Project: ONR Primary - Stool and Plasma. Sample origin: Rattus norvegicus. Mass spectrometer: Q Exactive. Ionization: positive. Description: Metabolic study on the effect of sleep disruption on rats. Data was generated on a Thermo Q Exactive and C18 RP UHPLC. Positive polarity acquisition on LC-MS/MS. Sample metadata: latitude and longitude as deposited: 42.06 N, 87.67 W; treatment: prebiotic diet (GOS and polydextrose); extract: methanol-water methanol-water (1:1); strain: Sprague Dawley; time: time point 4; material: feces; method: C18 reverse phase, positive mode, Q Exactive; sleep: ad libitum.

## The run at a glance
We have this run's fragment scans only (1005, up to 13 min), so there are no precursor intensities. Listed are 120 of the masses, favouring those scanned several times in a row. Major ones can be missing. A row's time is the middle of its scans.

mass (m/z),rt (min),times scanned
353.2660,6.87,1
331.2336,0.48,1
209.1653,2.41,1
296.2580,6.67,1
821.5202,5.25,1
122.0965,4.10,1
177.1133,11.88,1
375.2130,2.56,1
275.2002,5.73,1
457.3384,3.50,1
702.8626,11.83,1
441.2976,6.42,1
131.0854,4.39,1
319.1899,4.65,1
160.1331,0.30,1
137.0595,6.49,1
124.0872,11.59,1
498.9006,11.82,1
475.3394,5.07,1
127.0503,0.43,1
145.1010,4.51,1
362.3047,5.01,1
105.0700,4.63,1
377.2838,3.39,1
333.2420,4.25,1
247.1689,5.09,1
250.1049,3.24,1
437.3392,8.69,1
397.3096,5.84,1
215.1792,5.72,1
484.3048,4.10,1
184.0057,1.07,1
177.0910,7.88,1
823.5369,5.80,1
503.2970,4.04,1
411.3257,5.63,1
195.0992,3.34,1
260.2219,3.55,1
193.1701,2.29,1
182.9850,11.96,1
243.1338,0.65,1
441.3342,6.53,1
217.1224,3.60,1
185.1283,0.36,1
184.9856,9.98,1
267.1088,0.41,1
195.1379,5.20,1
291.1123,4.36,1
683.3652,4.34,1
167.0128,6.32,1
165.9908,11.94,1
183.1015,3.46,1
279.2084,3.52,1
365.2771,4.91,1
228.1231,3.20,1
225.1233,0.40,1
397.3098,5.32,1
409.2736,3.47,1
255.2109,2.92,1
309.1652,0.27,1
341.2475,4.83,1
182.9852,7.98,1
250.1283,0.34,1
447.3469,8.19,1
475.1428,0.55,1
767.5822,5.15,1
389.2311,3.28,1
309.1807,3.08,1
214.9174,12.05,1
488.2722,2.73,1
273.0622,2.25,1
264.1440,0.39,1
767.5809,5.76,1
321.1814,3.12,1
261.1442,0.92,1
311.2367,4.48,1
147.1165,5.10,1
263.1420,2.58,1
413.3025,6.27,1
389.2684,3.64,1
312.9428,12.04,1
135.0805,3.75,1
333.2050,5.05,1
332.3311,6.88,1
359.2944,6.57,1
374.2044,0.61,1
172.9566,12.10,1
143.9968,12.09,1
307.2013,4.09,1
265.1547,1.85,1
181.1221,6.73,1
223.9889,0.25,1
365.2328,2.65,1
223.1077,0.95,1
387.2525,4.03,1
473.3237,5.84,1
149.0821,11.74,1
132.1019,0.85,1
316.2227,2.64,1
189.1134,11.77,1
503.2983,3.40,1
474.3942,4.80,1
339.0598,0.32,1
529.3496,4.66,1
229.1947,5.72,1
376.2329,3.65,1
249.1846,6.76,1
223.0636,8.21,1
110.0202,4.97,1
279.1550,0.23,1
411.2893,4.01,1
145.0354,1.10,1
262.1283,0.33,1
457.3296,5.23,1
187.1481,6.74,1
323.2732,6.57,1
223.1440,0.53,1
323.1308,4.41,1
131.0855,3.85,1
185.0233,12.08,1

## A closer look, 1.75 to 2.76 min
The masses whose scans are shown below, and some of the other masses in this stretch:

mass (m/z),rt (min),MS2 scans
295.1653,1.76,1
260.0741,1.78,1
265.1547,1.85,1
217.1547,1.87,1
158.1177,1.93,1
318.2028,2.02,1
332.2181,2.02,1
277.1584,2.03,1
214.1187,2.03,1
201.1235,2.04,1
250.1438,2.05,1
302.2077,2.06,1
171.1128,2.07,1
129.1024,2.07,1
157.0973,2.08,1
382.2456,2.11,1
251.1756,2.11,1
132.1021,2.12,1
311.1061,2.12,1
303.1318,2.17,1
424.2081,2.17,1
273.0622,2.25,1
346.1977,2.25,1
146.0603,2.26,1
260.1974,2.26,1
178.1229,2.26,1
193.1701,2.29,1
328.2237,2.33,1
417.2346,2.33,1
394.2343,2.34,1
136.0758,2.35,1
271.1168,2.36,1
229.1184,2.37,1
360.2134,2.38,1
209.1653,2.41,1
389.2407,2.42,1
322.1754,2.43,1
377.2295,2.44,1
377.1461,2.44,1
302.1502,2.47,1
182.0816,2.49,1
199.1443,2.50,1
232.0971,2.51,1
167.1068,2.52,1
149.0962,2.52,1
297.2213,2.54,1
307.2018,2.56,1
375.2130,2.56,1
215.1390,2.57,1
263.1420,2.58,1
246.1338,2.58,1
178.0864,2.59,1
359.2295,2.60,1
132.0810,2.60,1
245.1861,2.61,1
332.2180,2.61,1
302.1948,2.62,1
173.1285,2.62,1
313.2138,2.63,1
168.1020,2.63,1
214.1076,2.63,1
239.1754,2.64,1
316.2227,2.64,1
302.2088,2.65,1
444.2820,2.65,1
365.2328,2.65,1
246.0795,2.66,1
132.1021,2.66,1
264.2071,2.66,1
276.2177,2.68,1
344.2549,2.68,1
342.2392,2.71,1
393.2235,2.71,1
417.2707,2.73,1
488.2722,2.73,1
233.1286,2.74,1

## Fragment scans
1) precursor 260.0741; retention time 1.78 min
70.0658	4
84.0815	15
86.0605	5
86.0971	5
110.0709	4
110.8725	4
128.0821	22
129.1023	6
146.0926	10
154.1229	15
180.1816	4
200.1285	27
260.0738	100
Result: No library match. No confident formula. Small ions: 128.0821 C5H10N3O+, 110.0709 C5H8N3+, 86.0605 C4H8NO+, 70.0658 C4H8N+.

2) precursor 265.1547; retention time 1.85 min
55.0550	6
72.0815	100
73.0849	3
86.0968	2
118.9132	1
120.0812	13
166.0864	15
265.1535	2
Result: C14H20N2O3, seen as [M+H]+. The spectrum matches Valylphenylalanine, CC(C)C(N)C(=O)NC(Cc1ccccc1)C(=O)O (MSI level 2).
Assigned peaks: 265.1535 precursor; 166.0864 C9H12NO2+ from *NC(Cc1ccccc1)C(=O)O; 120.0812 C8H10N+ phenylalanine immonium; 86.0968 C5H12N+ loss of C9H9NO3; 72.0815 C4H10N+ valine immonium; 55.0550 C4H7+

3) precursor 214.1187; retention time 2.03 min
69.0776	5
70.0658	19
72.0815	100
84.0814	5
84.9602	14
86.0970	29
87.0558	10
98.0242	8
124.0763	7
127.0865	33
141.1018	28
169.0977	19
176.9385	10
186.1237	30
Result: The ion is C9H16N3O3+. Class: Carboxylic acids and derivatives.
Candidates, with the chance of each: Asn-Val, CC(C)C(NC(=O)C(N)CC(N)=O)C(=O)O as [M+H-H2O]+ 14%; 2-[(2S,5S)-3,6-dioxo-5-propan-2-ylpiperazin-2-yl]acetamide, CC(C)C1NC(=O)C(CC(N)=O)NC1=O as [M+H]+ (in silico) 7%; something else 79%
Assigned peaks: 186.1237 C8H16N3O2+ loss of CO; 169.0977 C8H13N2O2+ loss of CH3NO; 141.1018 C7H13N2O+ loss of C2H3NO2; 127.0865 C6H11N2O+ loss of C3H5NO2; 124.0763 C7H10NO+ loss of C2H6N2O2; 98.0242 C4H4NO2+ loss of C5H12N2O; 87.0558 C3H7N2O+ loss of C6H9NO2; 86.0970 C5H12N+ loss of C4H4N2O3; 84.0814 C5H10N+ loss of C4H6N2O3; 72.0815 C4H10N+ loss of C5H6N2O3; 70.0658 C4H8N+ loss of C5H8N2O3

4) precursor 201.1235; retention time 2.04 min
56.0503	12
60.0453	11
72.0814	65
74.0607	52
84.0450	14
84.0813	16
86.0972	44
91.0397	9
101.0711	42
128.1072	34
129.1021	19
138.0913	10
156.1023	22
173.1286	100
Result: The ion is C9H17N2O3+.
Candidates for C9H16N2O3 [M+H]+, with the chance of each: 3-[(1R)-1-hydroxyethyl]-6-propan-2-ylpiperazine-2,5-dione, CC(C)C1NC(=O)C(C(C)O)NC1=O 26%; something else 74%
Assigned peaks: 173.1286 C8H17N2O2+ loss of CO; 156.1023 C8H14NO2+ loss of CH3NO; 138.0913 C8H12NO+ loss of CH5NO2; 129.1021 C6H13N2O+ loss of C3H4O2; 128.1072 C7H14NO+ loss of C2H3NO2; 101.0711 C4H9N2O+ loss of C5H8O2; 91.0397 C3H7O3+ loss of C6H10N2; 86.0972 C5H12N+ loss of C4H5NO3; 84.0813 C5H10N+ loss of C4H7NO3; 84.0450 C4H6NO+ loss of C5H11NO2; 74.0607 C3H8NO+ loss of C6H9NO2; 72.0814 C4H10N+ loss of C5H7NO3; 60.0453 C2H6NO+ loss of C7H11NO2; 56.0503 C3H6N+ loss of C6H11NO3

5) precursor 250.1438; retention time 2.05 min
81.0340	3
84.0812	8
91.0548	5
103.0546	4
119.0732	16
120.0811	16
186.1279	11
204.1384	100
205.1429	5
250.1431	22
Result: The ion is C14H20NO3+.
Assigned peaks: 250.1431 precursor; 204.1384 C13H18NO+ loss of CH2O2; 186.1279 C13H16N+ loss of CH2O2 + H2O; 120.0811 C8H10N+ loss of C6H10O3; 119.0732 C8H9N+•; 91.0548 C7H7+ loss of C7H13NO3; 84.0812 C5H10N+ loss of C9H10O3

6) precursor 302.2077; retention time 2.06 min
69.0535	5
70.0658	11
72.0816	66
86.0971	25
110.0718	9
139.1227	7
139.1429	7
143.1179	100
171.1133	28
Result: Likely formula C14H27N3O4 ([M+H]+, ion C14H28N3O4+).
Candidates for C14H27N3O4 [M+H]+, with the chance of each: Ala-Val-Ile, CCC(C)C(NC(=O)C(NC(=O)C(C)N)C(C)C)C(=O)O 17%; Ala-Val-Leu, CC(C)CC(NC(=O)C(NC(=O)C(C)N)C(C)C)C(=O)O 12%; something else 71%
Assigned peaks: 171.1133 C8H15N2O2+ loss of C6H13NO2; 143.1179 C7H15N2O+ loss of C7H13NO3; 139.1227 C8H15N2+ loss of C6H13NO4; 110.0718 C5H8N3+ loss of C9H20O4; 86.0971 C5H12N+; 72.0816 C4H10N+; 70.0658 C4H8N+

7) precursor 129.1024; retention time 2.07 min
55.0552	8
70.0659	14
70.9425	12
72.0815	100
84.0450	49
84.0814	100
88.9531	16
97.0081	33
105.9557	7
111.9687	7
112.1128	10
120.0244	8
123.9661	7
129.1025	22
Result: The ion is C6H13N2O+.
Assigned peaks: 129.1025 precursor; 84.0814 C5H10N+ loss of CH3NO; 84.0450 C4H6NO+ loss of C2H7N; 72.0815 C4H10N+ loss of C2H3NO; 70.0659 C4H8N+ loss of C2H5NO; 55.0552 C4H7+ loss of C2H6N2O

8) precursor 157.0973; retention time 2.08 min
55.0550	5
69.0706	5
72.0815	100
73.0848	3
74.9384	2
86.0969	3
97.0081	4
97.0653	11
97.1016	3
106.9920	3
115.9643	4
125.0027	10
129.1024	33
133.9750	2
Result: The ion is C7H13N2O2+.
Assigned peaks: 129.1024 C6H13N2O+ loss of CO; 97.0653 C6H9O+ loss of CH4N2O; 72.0815 C4H10N+ loss of C3H3NO2; 69.0706 C5H9+ loss of C2H4N2O2; 55.0550 C4H7+ loss of C3H6N2O2

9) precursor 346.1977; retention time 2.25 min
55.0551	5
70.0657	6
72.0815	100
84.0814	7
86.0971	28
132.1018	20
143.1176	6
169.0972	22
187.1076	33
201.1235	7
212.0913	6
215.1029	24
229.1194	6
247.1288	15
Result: Likely formula C15H27N3O6 ([M+H]+, ion C15H28N3O6+).
Candidates for C15H27N3O6 [M+H]+, with the chance of each: Val-Asp-Ile, CCC(C)C(NC(=O)C(CC(=O)O)NC(=O)C(N)C(C)C)C(=O)O 9%; Val-Asp-Leu, CC(C)CC(NC(=O)C(CC(=O)O)NC(=O)C(N)C(C)C)C(=O)O 7%; something else 84%
Assigned peaks: 247.1288 C10H19N2O5+ loss of C5H9NO; 229.1194 C10H17N2O4+ loss of C5H11NO2; 215.1029 C9H15N2O4+ loss of C6H13NO2; 212.0913 C10H14NO4+ loss of C5H14N2O2; 201.1235 C9H17N2O3+ loss of C6H11NO3; 187.1076 C8H15N2O3+ loss of C7H13NO3; 169.0972 C8H13N2O2+ loss of C7H15NO4; 143.1176 C7H15N2O+; 132.1018 C6H14NO2+; 86.0971 C5H12N+; 84.0814 C5H10N+; 72.0815 C4H10N+; 70.0657 C4H8N+; 55.0551 C4H7+

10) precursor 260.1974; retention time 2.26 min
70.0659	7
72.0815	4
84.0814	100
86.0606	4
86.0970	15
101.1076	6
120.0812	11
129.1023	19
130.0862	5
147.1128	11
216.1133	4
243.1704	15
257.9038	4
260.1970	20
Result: Neutral formula C12H25N3O3 ([M+H]+); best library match H-Lys-Leu-OH, SMILES CC(C)CC(NC(=O)C(N)CCCCN)C(=O)O. Could also be Lysyl-Isoleucine (CCC(C)C(NC(=O)C(N)CCCCN)C(=O)O).
Assigned peaks: 260.1970 precursor; 243.1704 C12H23N2O3+ loss of NH3; 147.1128 C6H15N2O2+ loss of C6H11NO; 130.0862 C6H12NO2+ loss of C6H14N2O; 129.1023 C6H13N2O+ loss of C6H13NO2; 101.1076 C5H13N2+ loss of C7H13NO3; 86.0970 C5H12N+ loss of C7H14N2O3; 84.0814 C5H10N+ loss of C7H16N2O3

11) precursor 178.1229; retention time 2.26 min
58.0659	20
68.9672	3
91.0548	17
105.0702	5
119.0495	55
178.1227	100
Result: The ion is C11H16NO+.
Candidates for C11H16NO [M]+, with the chance of each: (3-formylphenyl)methyl-trimethylazanium, C[N+](C)(C)Cc1cccc(C=O)c1 34%; (2-formylphenyl)methyl-trimethylazanium, C[N+](C)(C)Cc1ccccc1C=O 27%; trimethyl(phenacyl)azanium, C[N+](C)(C)CC(=O)c1ccccc1 16%; (4-formylphenyl)methyl-trimethylazanium, C[N+](C)(C)Cc1ccc(C=O)cc1 4%; something else 19%
Assigned peaks: 178.1227 precursor; 119.0495 C8H7O+ loss of C3H9N; 105.0702 C8H9+ loss of C3H7NO; 91.0548 C7H7+ loss of C4H9NO; 58.0659 C3H8N+ loss of C8H8O

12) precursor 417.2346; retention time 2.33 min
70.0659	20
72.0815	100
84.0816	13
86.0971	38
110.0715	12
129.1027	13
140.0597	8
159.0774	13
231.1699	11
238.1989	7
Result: Best ion formula, uncertain: C18H33N4O7+.
Assigned peaks: 231.1699 C11H23N2O3+ loss of C7H10N2O4; 159.0774 C6H11N2O3+; 129.1027 C6H13N2O+; 110.0715 C5H8N3+; 86.0971 C5H12N+; 84.0816 C5H10N+; 72.0815 C4H10N+; 70.0659 C4H8N+

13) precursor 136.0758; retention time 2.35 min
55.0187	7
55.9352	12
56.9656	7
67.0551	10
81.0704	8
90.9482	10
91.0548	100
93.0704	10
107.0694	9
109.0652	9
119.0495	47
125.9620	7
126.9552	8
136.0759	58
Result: The ion is C8H10NO+. Possibly formed in the source.
Assigned peaks: 136.0759 precursor; 119.0495 C8H7O+ loss of NH3; 109.0652 C7H9O+ loss of HCN; 93.0704 C7H9+ loss of HNCO; 91.0548 C7H7+ loss of CH3NO; 81.0704 C6H9+ loss of C2HNO; 67.0551 C5H7+ loss of C3H3NO; 55.0187 C3H3O+ loss of C5H7N

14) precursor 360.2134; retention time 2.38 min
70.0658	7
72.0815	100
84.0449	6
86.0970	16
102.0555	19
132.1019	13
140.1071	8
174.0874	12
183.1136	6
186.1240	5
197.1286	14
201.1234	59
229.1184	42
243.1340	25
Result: Likely formula C16H29N3O6 ([M+H]+, ion C16H30N3O6+).
Assigned peaks: 243.1340 C11H19N2O4+ loss of C5H11NO2; 229.1184 C10H17N2O4+ loss of C6H13NO2; 201.1234 C9H17N2O3+ loss of C7H13NO3; 197.1286 C10H17N2O2+ loss of C6H13NO4; 186.1240 C8H16N3O2+ loss of C8H14O4; 183.1136 C9H15N2O2+ loss of C7H15NO4; 174.0874 C6H12N3O3+ loss of C10H18O3; 140.1071 C8H14NO+; 132.1019 C6H14NO2+; 102.0555 C4H8NO2+; 86.0970 C5H12N+; 84.0449 C4H6NO+; 72.0815 C4H10N+; 70.0658 C4H8N+

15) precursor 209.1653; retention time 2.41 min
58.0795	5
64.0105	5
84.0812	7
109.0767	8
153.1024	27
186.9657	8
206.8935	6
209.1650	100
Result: Likely formula C12H20N2O ([M+H]+, ion C12H21N2O+). A better scan would help confirm this.
Assigned peaks: 209.1650 precursor; 153.1024 C8H13N2O+ loss of C4H8; 109.0767 C6H9N2+ loss of C6H12O; 84.0812 C5H10N+ loss of C7H11NO

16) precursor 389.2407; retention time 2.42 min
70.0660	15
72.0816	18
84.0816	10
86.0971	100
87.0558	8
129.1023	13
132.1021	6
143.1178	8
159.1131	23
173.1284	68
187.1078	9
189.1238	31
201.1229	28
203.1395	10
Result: Likely formula C17H32N4O6 ([M+H]+, ion C17H33N4O6+).
Assigned peaks: 203.1395 C9H19N2O3+ loss of C8H14N2O3; 201.1229 C9H17N2O3+ loss of C8H16N2O3; 189.1238 C8H17N2O3+; 187.1078 C8H15N2O3+; 173.1284 C8H17N2O2+; 159.1131 C7H15N2O2+; 143.1178 C7H15N2O+; 132.1021 C6H14NO2+; 129.1023 C6H13N2O+; 87.0558 C3H7N2O+; 86.0971 C5H12N+; 84.0816 C5H10N+; 72.0816 C4H10N+; 70.0660 C4H8N+

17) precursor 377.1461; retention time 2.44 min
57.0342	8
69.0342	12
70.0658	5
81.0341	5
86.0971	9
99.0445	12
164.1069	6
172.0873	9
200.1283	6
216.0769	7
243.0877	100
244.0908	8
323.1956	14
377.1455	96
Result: Level 3: C17H20N4O6 | [M+H]+ | Riboflavin or isomer | Cc1cc2nc3c(=O)[nH]c(=O)nc-3n(CC(O)C(O)C(O)CO)c2cc1C.
Assigned peaks: 377.1455 precursor; 216.0769 C11H10N3O2+ loss of C6H11NO4; 172.0873 C10H10N3+; 99.0445 C5H7O2+; 81.0341 C5H5O+; 69.0342 C4H5O+; 57.0342 C3H5O+

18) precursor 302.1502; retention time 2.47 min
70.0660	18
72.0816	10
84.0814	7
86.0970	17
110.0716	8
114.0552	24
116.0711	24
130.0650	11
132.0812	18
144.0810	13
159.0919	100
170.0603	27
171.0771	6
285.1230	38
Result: [M+H]+ of C16H19N3O3: trp-pro, NC(Cc1c[nH]c2ccccc12)C(=O)N1CCCC1C(=O)O, or an isomer much like it.
Assigned peaks: 285.1230 C16H17N2O3+ loss of NH3; 171.0771 C7H11N2O3+ loss of C9H9N; 170.0603 C11H8NO+ loss of C5H12N2O2; 159.0919 C10H11N2+ loss of C6H9NO3; 144.0810 C10H10N+ loss of C6H10N2O3; 132.0812 C9H10N+ loss of C7H10N2O3; 130.0650 C9H8N+ loss of C7H12N2O3; 116.0711 C5H10NO2+ loss of C11H10N2O; 114.0552 C5H8NO2+ loss of C11H12N2O; 110.0716 C5H8N3+ loss of C11H12O3; 86.0970 C5H12N+; 84.0814 C5H10N+; 72.0816 C4H10N+; 70.0660 C4H8N+

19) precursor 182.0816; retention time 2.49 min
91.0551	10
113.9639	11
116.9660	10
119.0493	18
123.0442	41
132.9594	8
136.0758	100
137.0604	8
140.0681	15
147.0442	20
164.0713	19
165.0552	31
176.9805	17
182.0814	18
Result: C9H11NO3, [M+H]+: Tyrosine or an isomer (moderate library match). NC(Cc1ccc(O)cc1)C(=O)O.
Assigned peaks: 182.0814 precursor; 165.0552 C9H9O3+ loss of NH3; 147.0442 C9H7O2+ loss of H2O + NH3; 137.0604 C8H9O2+ loss of CH3NO; 136.0758 C8H10NO+ loss of CH2O2; 123.0442 C7H7O2+ loss of C2H5NO; 119.0493 C8H7O+ loss of CH5NO2; 91.0551 C7H7+ loss of C2H5NO3

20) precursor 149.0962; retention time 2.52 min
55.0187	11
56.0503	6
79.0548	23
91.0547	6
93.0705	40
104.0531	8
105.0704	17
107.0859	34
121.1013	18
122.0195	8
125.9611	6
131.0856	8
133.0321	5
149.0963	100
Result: The ion is C10H13O+.
Candidates for C10H14O2 [M+H-H2O]+, with the chance of each: 4-cyclohexa-1,5-dien-1-ylbutanoic acid, O=C(O)CCCC1=CCCC=C1 4%; something else 96%
Assigned peaks: 149.0963 precursor; 131.0856 C10H11+ loss of H2O; 121.1013 C9H13+ loss of CO; 107.0859 C8H11+ loss of C2H2O; 105.0704 C8H9+ loss of C2H4O; 93.0705 C7H9+ loss of C3H4O; 91.0547 C7H7+ loss of C3H6O; 79.0548 C6H7+ loss of C4H6O; 55.0187 C3H3O+ loss of C7H10

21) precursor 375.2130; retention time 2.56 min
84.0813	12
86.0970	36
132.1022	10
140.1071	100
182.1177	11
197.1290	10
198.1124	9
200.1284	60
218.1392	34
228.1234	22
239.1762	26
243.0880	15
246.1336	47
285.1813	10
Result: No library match. Ranked ion formulas (unconfirmed): C17H31N2O7+, score 0.18. Small ions: 140.1071 C8H14NO+, 132.1022 C6H14NO2+, 86.0970 C5H12N+, 84.0813 C5H10N+.

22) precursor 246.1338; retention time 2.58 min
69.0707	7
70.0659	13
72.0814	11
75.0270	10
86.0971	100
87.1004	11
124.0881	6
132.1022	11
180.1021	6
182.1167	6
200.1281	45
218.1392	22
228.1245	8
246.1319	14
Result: The ion is C11H20NO5+.
Assigned peaks: 246.1319 precursor; 218.1392 C10H20NO4+ loss of CO; 200.1281 C10H18NO3+ loss of CH2O2; 180.1021 C10H14NO2+; 132.1022 C6H14NO2+ loss of C5H6O3; 86.0971 C5H12N+ loss of C6H8O5; 72.0814 C4H10N+ loss of C7H10O5; 70.0659 C4H8N+ loss of C7H12O5; 69.0707 C5H9+ loss of C6H11NO5

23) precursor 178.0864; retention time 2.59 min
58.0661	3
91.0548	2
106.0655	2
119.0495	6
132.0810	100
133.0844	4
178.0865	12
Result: Likely formula C10H11NO2 ([M+H]+, ion C10H12NO2+).
Candidates for C10H11NO2 [M+H]+, with the chance of each: 1,2,3,4-tetrahydroquinoline-2-carboxylic acid, O=C(O)C1CCc2ccccc2N1 44%; 1,2,3,4-tetrahydroquinolin-2-yl formate, O=COC1CCc2ccccc2N1 4%; something else 52%
Assigned peaks: 178.0865 precursor; 132.0810 C9H10N+ loss of CH2O2; 119.0495 C8H7O+ loss of C2H5NO

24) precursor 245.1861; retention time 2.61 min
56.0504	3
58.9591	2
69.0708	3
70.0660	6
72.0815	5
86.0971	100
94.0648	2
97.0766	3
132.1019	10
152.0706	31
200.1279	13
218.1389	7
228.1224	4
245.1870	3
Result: Likely formula C12H24N2O3 ([M+H]+, ion C12H25N2O3+). Class: Carboxylic acids and derivatives.
Candidates for C12H24N2O3 [M+H]+, with the chance of each: Isoleucylisoleucine, CCC(C)C(N)C(=O)NC(C(=O)O)C(C)CC 6%; Leucylleucine, CC(C)CC(N)C(=O)NC(CC(C)C)C(=O)O 5%; H-Leu-Ile-OH, CCC(C)C(NC(=O)C(N)CC(C)C)C(=O)O 5%; H-Ile-Leu-OH, CCC(C)C(N)C(=O)NC(CC(C)C)C(=O)O 4%; something else 80%
Assigned peaks: 245.1870 precursor; 200.1279 C10H18NO3+ loss of C2H7N; 132.1019 C6H14NO2+ loss of C6H11NO; 86.0971 C5H12N+ loss of C7H13NO3; 72.0815 C4H10N+ loss of C8H15NO3; 70.0660 C4H8N+ loss of C8H17NO3

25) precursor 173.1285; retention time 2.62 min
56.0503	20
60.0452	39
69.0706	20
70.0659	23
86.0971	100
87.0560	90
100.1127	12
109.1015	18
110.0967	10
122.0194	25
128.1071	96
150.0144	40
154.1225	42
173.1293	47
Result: The ion is C8H17N2O2+.
Assigned peaks: 173.1293 precursor; 128.1071 C7H14NO+ loss of CH3NO; 110.0967 C7H12N+ loss of CH5NO2; 100.1127 C6H14N+ loss of C2H3NO2; 87.0560 C3H7N2O+ loss of C5H10O; 86.0971 C5H12N+ loss of C3H5NO2; 70.0659 C4H8N+ loss of C4H9NO2; 69.0706 C5H9+ loss of C3H8N2O2; 60.0452 C2H6NO+ loss of C6H11NO; 56.0503 C3H6N+ loss of C5H11NO2

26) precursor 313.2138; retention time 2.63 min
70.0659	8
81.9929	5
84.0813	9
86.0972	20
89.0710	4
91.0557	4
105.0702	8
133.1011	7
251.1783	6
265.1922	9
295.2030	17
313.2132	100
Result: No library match. No confident formula. Losses from the precursor: H2O to 295.2030. Small ions: 133.1011 C10H13+, 105.0702 C8H9+, 89.0710 C3H9N2O+, 86.0972 C5H12N+, 84.0813 C5H10N+.

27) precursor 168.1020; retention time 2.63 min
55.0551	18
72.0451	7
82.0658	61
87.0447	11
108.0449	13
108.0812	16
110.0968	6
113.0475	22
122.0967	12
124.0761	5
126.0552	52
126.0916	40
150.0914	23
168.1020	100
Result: The ion is C9H14NO2+.
Assigned peaks: 168.1020 precursor; 150.0914 C9H12NO+ loss of H2O; 126.0916 C7H12NO+ loss of C2H2O; 126.0552 C6H8NO2+ loss of C3H6; 124.0761 C7H10NO+ loss of C2H4O; 122.0967 C8H12N+ loss of CH2O2; 110.0968 C7H12N+ loss of C2H2O2; 108.0812 C7H10N+ loss of C2H4O2; 108.0449 C6H6NO+ loss of C3H8O; 87.0447 C4H7O2+ loss of C5H7N; 82.0658 C5H8N+ loss of C4H6O2; 72.0451 C3H6NO+ loss of C6H8O; 55.0551 C4H7+ loss of C5H7NO2

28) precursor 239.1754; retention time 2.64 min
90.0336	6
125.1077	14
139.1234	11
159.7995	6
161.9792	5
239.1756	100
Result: Likely formula C13H22N2O2 ([M+H]+, ion C13H23N2O2+).
Assigned peaks: 239.1756 precursor; 139.1234 C8H15N2+ loss of C5H8O2; 125.1077 C7H13N2+ loss of C6H10O2; 90.0336 C6H4N+

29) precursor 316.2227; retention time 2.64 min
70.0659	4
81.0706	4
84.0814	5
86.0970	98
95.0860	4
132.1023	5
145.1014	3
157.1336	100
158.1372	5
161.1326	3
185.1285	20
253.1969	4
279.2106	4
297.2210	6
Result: Likely formula C15H29N3O4 ([M+H]+, ion C15H30N3O4+).
Candidates for C15H29N3O4 [M+H]+, with the chance of each: Ala-Ile-Ile, CCC(C)C(NC(=O)C(NC(=O)C(C)N)C(C)CC)C(=O)O 8%; Ala-Ile-Leu, CCC(C)C(NC(=O)C(C)N)C(=O)NC(CC(C)C)C(=O)O 6%; Ala-Leu-Ile, CCC(C)C(NC(=O)C(CC(C)C)NC(=O)C(C)N)C(=O)O 5%; Ala-Leu-Leu, CC(C)CC(NC(=O)C(CC(C)C)NC(=O)C(C)N)C(=O)O 3%; something else 78%
Assigned peaks: 185.1285 C9H17N2O2+ loss of C6H13NO2; 157.1336 C8H17N2O+ loss of C7H13NO3; 132.1023 C6H14NO2+ loss of C9H16N2O2; 95.0860 C7H11+; 86.0970 C5H12N+; 84.0814 C5H10N+

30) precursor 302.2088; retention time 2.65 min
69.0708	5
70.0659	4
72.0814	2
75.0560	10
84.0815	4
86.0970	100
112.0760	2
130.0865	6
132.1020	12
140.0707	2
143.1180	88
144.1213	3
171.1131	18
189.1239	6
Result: Likely formula C14H27N3O4 ([M+H]+, ion C14H28N3O4+).
Candidates for C14H27N3O4 [M+H]+, with the chance of each: Gly-Ile-Ile, CCC(C)C(NC(=O)C(NC(=O)CN)C(C)CC)C(=O)O 17%; Gly-Leu-Ile, CCC(C)C(NC(=O)C(CC(C)C)NC(=O)CN)C(=O)O 5%; Gly-Ile-Leu, CCC(C)C(NC(=O)CN)C(=O)NC(CC(C)C)C(=O)O 4%; something else 74%
Assigned peaks: 189.1239 C8H17N2O3+ loss of C6H11NO; 171.1131 C8H15N2O2+ loss of C6H13NO2; 143.1180 C7H15N2O+ loss of C7H13NO3; 132.1020 C6H14NO2+ loss of C8H14N2O2; 130.0865 C6H12NO2+ loss of C8H16N2O2; 86.0970 C5H12N+; 75.0560 C2H7N2O+; 70.0659 C4H8N+; 69.0708 C5H9+

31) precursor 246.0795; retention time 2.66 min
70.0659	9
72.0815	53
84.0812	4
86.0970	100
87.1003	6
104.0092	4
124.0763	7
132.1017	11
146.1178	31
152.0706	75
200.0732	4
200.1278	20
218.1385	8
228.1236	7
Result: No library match. Ranked ion formulas (unconfirmed): C10H16NO4S+, score 0.89. If right, neutral C10H15NO4S, [M+H]+. Under C10H16NO4S+: assigned ions: 152.0706 C8H10NO2+, 146.1178 C7H16NO2+, 132.1017 C6H14NO2+, 124.0763 C7H10NO+, 86.0970 C5H12N+, 84.0812 C5H10N+, 72.0815 C4H10N+, 70.0659 C4H8N+.

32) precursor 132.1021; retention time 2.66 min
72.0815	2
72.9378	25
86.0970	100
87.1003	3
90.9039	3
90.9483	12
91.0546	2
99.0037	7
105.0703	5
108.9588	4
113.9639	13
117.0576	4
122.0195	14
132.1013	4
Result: Likely formula C6H13NO2 ([M+H]+, ion C6H14NO2+).
Candidates for C6H13NO2 [M+H]+, with the chance of each: Leucine, CC(C)CC(N)C(=O)O 29%; Isoleucine, CCC(C)C(N)C(=O)O 12%; Norleucine, CCCCC(N)C(=O)O 5%; something else 54%
Assigned peaks: 132.1013 precursor; 86.0970 C5H12N+ loss of CH2O2

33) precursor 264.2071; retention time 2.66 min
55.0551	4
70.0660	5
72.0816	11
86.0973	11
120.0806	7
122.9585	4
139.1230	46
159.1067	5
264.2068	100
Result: Best ion formula, uncertain: C15H26N3O+.
Assigned peaks: 264.2068 precursor; 139.1230 C8H15N2+ loss of C7H11NO; 120.0806 C8H10N+ loss of C7H16N2O; 86.0973 C5H12N+ loss of C10H14N2O; 72.0816 C4H10N+ loss of C11H16N2O; 70.0660 C4H8N+ loss of C11H18N2O; 55.0551 C4H7+

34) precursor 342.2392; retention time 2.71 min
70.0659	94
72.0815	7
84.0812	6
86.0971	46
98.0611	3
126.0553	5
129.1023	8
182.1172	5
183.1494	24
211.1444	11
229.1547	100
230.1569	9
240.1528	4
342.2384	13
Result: Putatively diprotin A (C17H31N3O4, [M+H]+): CCC(C)C(N)C(=O)N1CCCC1C(=O)NC(C(=O)O)C(C)CC Stereochemistry is not determined.
Assigned peaks: 342.2384 precursor; 229.1547 C11H21N2O3+ loss of C6H11NO; 211.1444 C11H19N2O2+ loss of C6H13NO2; 183.1494 C10H19N2O+ loss of C7H13NO3; 129.1023 C6H13N2O+; 126.0553 C6H8NO2+; 98.0611 C5H8NO+; 86.0971 C5H12N+; 84.0812 C5H10N+; 72.0815 C4H10N+; 70.0659 C4H8N+

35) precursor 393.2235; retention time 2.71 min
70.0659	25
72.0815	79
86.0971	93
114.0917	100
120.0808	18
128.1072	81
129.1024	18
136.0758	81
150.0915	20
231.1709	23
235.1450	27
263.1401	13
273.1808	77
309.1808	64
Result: Likely formula C17H32N2O8 ([M+H]+, ion C17H33N2O8+).
Assigned peaks: 309.1808 C16H25N2O4+; 273.1808 C13H25N2O4+ loss of C4H8O4; 263.1401 C14H19N2O3+; 231.1709 C11H23N2O3+ loss of C6H10O5; 150.0915 C9H12NO+; 136.0758 C8H10NO+; 129.1024 C6H13N2O+; 128.1072 C7H14NO+; 120.0808 C8H10N+; 114.0917 C6H12NO+; 86.0971 C5H12N+; 72.0815 C4H10N+; 70.0659 C4H8N+

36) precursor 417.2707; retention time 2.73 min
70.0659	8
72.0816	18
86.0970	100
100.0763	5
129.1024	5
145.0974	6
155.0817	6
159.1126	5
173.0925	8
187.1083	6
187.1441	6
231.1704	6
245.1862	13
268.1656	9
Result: Likely formula C19H36N4O6 ([M+H]+, ion C19H37N4O6+). Class: Polypeptides.
Candidates for C19H36N4O6 [M+H]+, with the chance of each: CCC(C)C(NC(=O)C(CC(C)C)NC(=O)C(NC(=O)C(C)N)C(C)O)C(=O)O (in silico) 7%; CCC(C)C(NC(=O)C(NC(=O)C(C)N)C(C)O)C(=O)NC(CC(C)C)C(=O)O (in silico) 4%; CCC(C)C(NC(=O)C(NC(=O)C(NC(=O)C(C)N)C(C)O)C(C)CC)C(=O)O (in silico) 3%; something else 86%
Assigned peaks: 268.1656 C13H22N3O3+ loss of C6H15NO3; 245.1862 C12H25N2O3+ loss of C7H12N2O3; 231.1704 C11H23N2O3+ loss of C8H14N2O3; 187.1441 C9H19N2O2+; 187.1083 C8H15N2O3+; 173.0925 C7H13N2O3+; 159.1126 C7H15N2O2+; 155.0817 C7H11N2O2+; 145.0974 C6H13N2O2+; 129.1024 C6H13N2O+; 100.0763 C5H10NO+; 86.0970 C5H12N+; 72.0816 C4H10N+; 70.0659 C4H8N+

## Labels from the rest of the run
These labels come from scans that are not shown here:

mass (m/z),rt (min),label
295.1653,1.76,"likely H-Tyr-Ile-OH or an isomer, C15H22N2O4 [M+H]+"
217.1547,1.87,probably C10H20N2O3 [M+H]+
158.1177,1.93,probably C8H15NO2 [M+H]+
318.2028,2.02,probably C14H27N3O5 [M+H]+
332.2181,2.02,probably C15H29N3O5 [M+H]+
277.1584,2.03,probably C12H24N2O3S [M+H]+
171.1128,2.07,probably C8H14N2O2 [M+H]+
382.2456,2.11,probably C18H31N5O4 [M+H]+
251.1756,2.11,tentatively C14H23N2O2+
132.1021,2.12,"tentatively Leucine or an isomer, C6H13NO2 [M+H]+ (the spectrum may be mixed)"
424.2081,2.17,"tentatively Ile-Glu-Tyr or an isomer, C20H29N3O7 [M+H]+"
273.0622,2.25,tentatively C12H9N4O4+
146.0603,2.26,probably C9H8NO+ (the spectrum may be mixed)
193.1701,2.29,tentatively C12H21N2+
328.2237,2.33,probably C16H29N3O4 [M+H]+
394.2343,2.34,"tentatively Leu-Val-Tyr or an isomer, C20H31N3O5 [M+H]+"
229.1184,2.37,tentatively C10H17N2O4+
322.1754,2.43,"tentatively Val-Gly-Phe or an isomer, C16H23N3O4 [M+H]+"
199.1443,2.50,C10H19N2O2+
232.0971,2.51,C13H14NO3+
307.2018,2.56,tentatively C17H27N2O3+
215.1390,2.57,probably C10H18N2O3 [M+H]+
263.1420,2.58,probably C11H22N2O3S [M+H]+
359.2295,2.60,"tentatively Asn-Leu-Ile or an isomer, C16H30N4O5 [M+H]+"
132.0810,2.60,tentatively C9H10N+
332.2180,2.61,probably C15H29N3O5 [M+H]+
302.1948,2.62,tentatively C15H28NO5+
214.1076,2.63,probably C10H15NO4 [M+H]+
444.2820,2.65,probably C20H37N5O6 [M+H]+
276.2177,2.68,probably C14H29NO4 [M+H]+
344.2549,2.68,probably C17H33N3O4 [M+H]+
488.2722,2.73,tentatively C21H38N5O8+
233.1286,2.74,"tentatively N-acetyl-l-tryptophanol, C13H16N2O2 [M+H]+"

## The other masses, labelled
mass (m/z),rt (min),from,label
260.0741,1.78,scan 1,no label
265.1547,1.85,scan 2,"putatively Valylphenylalanine, C14H20N2O3 [M+H]+"
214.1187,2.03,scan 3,C9H16N3O3+
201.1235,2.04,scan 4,C9H17N2O3+
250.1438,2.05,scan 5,C14H20NO3+
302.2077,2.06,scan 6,probably C14H27N3O4 [M+H]+
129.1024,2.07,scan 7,C6H13N2O+
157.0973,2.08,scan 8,C7H13N2O2+
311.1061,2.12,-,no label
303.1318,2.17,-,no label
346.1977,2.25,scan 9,probably C15H27N3O6 [M+H]+
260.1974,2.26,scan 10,"putatively H-Lys-Leu-OH or an isomer, C12H25N3O3 [M+H]+"
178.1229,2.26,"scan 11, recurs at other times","C11H16NO+ (perhaps background, or a peak's tail)"
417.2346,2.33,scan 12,tentatively C18H33N4O7+
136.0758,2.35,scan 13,C8H10NO+
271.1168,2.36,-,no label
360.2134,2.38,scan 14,probably C16H29N3O6 [M+H]+
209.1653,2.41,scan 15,probably C12H20N2O [M+H]+
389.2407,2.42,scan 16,probably C17H32N4O6 [M+H]+
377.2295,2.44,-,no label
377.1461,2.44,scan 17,"tentatively Riboflavin or an isomer, C17H20N4O6 [M+H]+"
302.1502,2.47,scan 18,"trp-pro or an isomer, C16H19N3O3 [M+H]+"
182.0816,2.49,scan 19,"tentatively Tyrosine or an isomer, C9H11NO3 [M+H]+"
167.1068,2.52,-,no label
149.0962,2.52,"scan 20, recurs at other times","C10H13O+ (perhaps background, or a peak's tail)"
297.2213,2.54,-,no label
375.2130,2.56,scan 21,no label
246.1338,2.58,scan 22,C11H20NO5+
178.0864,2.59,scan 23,probably C10H11NO2 [M+H]+
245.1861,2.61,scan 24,probably C12H24N2O3 [M+H]+
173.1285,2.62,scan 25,C8H17N2O2+
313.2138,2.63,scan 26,no label
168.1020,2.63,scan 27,C9H14NO2+
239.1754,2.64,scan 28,probably C13H22N2O2 [M+H]+
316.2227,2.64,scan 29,probably C15H29N3O4 [M+H]+
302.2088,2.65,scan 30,probably C14H27N3O4 [M+H]+
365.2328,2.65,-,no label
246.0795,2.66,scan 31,no label
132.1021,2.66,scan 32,probably C6H13NO2 [M+H]+
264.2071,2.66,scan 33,tentatively C15H26N3O+
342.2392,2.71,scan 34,"putatively diprotin A or an isomer, C17H31N3O4 [M+H]+"
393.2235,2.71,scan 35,probably C17H32N2O8 [M+H]+
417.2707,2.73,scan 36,probably C19H36N4O6 [M+H]+